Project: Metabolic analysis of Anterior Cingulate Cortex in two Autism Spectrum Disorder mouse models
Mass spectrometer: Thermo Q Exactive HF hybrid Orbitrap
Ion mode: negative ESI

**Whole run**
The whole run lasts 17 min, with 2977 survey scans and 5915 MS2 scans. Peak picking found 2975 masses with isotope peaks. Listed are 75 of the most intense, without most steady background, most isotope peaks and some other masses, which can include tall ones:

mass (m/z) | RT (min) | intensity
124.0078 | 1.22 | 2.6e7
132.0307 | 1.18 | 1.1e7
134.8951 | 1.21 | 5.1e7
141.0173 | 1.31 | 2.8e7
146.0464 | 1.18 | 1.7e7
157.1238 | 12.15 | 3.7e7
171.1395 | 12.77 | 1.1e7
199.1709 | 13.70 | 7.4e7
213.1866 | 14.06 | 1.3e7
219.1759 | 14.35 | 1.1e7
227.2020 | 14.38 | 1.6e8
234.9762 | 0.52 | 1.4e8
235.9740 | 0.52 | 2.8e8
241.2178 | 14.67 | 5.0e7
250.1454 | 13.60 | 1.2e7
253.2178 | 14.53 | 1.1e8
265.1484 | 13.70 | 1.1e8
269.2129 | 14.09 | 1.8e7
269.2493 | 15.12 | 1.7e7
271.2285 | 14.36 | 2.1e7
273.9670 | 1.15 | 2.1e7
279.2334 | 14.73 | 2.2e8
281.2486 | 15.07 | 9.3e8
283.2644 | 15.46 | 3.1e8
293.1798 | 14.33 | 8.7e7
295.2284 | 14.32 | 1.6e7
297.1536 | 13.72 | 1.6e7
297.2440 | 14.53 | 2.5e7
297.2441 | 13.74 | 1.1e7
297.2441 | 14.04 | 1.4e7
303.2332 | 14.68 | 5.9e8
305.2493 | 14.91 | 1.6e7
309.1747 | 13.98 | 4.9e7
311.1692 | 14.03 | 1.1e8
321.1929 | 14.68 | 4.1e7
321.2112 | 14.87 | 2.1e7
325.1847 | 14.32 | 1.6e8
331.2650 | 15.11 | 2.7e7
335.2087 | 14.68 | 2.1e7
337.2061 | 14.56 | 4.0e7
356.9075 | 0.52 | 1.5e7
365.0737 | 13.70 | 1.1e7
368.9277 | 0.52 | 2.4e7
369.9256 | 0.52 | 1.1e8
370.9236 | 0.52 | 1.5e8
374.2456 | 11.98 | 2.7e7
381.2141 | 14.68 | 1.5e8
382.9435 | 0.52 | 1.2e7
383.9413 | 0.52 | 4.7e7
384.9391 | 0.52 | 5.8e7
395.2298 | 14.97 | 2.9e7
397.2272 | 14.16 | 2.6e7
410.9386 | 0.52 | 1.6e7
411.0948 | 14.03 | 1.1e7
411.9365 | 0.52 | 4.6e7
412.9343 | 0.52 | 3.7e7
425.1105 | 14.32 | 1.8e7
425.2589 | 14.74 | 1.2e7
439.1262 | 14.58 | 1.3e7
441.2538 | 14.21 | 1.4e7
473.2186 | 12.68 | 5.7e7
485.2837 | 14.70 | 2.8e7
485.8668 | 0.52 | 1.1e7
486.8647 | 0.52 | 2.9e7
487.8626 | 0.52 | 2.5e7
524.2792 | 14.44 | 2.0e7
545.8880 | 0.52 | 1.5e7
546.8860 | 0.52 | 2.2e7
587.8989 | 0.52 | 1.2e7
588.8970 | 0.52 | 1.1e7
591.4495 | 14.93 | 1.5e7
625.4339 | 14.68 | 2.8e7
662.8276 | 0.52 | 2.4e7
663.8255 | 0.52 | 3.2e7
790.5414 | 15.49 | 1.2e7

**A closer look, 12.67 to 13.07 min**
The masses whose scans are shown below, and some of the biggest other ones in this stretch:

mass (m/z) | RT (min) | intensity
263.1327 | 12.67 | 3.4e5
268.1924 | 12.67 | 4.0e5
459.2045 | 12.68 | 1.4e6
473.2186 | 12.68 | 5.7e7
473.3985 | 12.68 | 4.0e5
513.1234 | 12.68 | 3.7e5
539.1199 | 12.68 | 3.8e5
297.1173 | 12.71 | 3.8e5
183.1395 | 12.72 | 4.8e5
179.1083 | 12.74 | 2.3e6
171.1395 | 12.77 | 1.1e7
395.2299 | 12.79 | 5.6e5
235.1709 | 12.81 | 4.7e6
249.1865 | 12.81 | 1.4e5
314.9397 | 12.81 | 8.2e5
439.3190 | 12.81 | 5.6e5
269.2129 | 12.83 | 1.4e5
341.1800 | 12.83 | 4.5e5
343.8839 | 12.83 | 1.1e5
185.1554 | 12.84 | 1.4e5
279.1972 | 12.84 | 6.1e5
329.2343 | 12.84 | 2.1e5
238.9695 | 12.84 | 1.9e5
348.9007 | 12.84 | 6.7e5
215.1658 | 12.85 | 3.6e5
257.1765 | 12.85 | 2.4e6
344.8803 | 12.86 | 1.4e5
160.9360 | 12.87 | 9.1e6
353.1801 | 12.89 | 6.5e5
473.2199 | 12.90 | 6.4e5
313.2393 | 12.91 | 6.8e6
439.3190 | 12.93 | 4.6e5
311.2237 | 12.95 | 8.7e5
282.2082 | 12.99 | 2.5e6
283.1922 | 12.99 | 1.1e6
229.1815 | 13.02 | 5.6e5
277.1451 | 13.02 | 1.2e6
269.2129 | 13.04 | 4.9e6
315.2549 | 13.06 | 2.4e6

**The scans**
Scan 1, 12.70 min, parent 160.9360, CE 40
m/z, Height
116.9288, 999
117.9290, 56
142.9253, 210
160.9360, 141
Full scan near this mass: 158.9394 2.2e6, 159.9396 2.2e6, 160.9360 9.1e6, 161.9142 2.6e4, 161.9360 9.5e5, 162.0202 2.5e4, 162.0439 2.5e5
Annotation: Likely inorganic or metal-containing ion.

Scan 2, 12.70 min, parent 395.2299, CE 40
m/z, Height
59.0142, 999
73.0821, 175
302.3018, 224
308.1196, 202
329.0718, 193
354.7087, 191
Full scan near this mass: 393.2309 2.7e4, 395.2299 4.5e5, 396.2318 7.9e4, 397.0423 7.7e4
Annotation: Best ion formula, uncertain: C18H35O9-. A better scan would help confirm this.
Annotated peaks: 59.0142: C2H3O2-

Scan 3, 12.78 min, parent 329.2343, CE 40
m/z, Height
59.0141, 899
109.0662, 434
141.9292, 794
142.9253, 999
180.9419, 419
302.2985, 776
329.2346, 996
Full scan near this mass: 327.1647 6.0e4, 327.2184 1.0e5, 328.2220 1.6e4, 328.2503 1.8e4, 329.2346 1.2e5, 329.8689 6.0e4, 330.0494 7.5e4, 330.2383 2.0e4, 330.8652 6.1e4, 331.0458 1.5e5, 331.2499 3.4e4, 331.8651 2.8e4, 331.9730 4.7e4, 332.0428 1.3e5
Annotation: Best ion formula, uncertain: C18H33O5-. A better scan would help confirm this. Some main peaks are unassigned, so the spectrum may be mixed.

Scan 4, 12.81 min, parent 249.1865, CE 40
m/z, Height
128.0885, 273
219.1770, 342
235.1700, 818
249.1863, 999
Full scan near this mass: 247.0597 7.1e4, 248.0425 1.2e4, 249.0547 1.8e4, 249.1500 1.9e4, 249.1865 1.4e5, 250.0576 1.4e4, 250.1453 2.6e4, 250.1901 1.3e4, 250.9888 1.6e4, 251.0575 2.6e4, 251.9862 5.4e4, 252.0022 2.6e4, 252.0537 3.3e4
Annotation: Composition C16H25O2-; not identified further.

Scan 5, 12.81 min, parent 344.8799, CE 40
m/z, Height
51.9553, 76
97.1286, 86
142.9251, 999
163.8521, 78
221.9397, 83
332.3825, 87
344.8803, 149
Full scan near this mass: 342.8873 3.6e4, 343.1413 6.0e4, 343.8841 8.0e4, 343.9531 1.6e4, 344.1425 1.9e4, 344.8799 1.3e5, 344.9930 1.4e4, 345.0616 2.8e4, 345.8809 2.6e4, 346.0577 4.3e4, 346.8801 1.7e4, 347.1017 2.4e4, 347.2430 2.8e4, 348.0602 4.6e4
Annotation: Likely inorganic or metal-containing ion.

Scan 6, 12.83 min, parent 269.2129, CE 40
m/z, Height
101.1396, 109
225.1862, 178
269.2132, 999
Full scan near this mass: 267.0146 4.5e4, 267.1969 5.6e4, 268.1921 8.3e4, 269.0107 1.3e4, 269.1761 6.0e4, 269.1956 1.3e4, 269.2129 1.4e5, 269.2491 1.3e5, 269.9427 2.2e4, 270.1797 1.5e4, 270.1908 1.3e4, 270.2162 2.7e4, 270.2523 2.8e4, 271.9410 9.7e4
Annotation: Composition C16H29O3-; not identified further. A better scan would help confirm this. The spectrum may be mixed.
Annotated peaks: 225.1862: C14H25O2-; 269.2132: C16H29O3- (precursor)

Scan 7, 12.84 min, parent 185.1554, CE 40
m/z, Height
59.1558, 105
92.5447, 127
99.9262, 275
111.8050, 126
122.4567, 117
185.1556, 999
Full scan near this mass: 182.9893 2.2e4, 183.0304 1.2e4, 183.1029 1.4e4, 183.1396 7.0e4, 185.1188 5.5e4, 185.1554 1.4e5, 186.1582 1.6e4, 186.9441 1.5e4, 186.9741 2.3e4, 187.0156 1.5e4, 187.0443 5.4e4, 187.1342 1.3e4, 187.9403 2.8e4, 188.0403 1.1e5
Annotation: Composition C11H21O2-; not identified further. A better scan would help confirm this.

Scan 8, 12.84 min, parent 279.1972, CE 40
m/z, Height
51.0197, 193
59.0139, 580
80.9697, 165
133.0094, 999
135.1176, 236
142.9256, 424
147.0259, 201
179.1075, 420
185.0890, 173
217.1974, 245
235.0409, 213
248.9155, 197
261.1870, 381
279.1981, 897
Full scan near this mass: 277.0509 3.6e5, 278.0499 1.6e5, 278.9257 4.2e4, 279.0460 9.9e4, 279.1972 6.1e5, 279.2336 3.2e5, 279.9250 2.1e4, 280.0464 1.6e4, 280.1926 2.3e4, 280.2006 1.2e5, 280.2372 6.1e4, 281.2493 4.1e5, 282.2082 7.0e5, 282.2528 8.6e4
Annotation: Composition C17H27O3-; not identified further.

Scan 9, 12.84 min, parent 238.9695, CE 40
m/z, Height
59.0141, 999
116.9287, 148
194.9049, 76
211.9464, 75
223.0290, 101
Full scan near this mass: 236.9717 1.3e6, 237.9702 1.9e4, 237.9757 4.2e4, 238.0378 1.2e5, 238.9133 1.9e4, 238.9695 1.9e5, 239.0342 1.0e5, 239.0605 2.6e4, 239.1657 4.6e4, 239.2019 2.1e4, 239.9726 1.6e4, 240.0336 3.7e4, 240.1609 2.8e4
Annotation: Ranked ion formulas (unconfirmed): C9H4ClN2O2S- 0.58; C6H7O6S2- 0.11. If right, neutral C9H5ClN2O2S, [M-H]-. The spectrum may be mixed.

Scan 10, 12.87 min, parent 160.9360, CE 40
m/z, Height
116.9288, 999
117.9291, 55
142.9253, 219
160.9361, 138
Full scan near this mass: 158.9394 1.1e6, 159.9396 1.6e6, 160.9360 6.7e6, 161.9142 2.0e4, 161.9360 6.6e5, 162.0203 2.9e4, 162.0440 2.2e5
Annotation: Likely inorganic or metal-containing ion.

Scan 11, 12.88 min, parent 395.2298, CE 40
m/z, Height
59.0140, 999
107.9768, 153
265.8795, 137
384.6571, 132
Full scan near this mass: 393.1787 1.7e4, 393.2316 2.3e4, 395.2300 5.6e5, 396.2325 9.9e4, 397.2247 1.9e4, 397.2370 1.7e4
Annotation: Best ion formula, uncertain: C18H35O9-. A better scan would help confirm this.
Annotated peaks: 59.0140: C2H3O2-

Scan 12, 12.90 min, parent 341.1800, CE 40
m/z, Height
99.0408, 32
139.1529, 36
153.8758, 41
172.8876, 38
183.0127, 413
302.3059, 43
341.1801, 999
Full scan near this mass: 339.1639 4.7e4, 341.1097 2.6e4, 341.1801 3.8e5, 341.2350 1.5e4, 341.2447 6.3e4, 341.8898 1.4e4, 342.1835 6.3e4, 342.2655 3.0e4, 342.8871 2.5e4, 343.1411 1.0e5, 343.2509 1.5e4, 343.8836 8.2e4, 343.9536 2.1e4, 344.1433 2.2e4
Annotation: Best ion formula, uncertain: C18H29O4S-. A better scan would help confirm this.
Annotated peaks: 183.0127: C8H7O3S-; 341.1801: C18H29O4S- (precursor)

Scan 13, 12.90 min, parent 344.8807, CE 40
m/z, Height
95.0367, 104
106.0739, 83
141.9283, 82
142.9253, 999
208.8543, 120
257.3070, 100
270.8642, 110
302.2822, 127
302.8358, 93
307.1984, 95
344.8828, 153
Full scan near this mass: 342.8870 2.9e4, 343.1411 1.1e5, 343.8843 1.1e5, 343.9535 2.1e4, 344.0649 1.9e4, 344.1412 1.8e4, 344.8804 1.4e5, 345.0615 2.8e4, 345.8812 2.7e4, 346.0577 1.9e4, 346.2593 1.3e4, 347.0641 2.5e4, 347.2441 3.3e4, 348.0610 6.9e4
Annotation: Likely inorganic or metal-containing ion.

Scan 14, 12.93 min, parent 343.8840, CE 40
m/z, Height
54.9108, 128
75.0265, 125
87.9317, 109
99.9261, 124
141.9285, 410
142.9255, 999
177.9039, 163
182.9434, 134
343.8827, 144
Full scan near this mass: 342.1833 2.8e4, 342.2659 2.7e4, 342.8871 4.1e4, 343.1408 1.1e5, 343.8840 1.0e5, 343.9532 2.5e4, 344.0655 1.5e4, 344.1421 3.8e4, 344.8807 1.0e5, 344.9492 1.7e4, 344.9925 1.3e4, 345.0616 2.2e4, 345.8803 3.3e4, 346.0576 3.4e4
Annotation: Likely inorganic or metal-containing ion. The spectrum may be mixed.

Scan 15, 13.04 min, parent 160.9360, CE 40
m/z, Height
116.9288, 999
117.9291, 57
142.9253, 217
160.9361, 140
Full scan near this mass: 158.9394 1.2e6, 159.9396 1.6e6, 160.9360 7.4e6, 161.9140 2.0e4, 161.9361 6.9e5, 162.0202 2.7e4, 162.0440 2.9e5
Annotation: Likely inorganic or metal-containing ion.

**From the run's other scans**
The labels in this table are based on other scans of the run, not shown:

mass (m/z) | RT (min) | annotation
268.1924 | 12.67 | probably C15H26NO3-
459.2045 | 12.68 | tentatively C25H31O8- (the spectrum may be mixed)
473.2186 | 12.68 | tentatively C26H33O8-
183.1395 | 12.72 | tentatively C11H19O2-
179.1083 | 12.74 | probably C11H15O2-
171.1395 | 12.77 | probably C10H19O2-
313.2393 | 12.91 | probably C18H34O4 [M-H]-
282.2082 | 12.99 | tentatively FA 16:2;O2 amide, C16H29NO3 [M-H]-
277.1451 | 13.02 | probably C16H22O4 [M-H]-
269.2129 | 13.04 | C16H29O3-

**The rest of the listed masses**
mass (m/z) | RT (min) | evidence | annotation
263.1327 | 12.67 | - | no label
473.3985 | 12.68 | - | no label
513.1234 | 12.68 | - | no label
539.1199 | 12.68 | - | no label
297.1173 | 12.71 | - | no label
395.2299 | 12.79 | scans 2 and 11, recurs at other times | tentatively C18H35O9- (perhaps background, or a peak's tail)
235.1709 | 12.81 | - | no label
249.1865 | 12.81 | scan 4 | probably C16H25O2-
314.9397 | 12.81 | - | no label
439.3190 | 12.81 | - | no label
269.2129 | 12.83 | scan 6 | probably C16H29O3- (the spectrum may be mixed)
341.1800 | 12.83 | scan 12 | tentatively C18H29O4S-
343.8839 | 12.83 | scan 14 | probably an inorganic or metal-containing ion
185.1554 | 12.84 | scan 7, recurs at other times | probably C11H21O2- (perhaps background, or a peak's tail)
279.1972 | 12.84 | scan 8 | probably C17H27O3-
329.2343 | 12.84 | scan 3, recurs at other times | tentatively C18H33O5- (the spectrum may be mixed) (perhaps background, or a peak's tail)
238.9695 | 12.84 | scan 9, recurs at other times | no label (perhaps background, or a peak's tail)
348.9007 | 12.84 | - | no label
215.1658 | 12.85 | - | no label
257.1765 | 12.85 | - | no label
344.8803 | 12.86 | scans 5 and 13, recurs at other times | probably an inorganic or metal-containing ion (perhaps background, or a peak's tail)
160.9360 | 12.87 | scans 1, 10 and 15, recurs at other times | probably an inorganic or metal-containing ion (perhaps background, or a peak's tail)
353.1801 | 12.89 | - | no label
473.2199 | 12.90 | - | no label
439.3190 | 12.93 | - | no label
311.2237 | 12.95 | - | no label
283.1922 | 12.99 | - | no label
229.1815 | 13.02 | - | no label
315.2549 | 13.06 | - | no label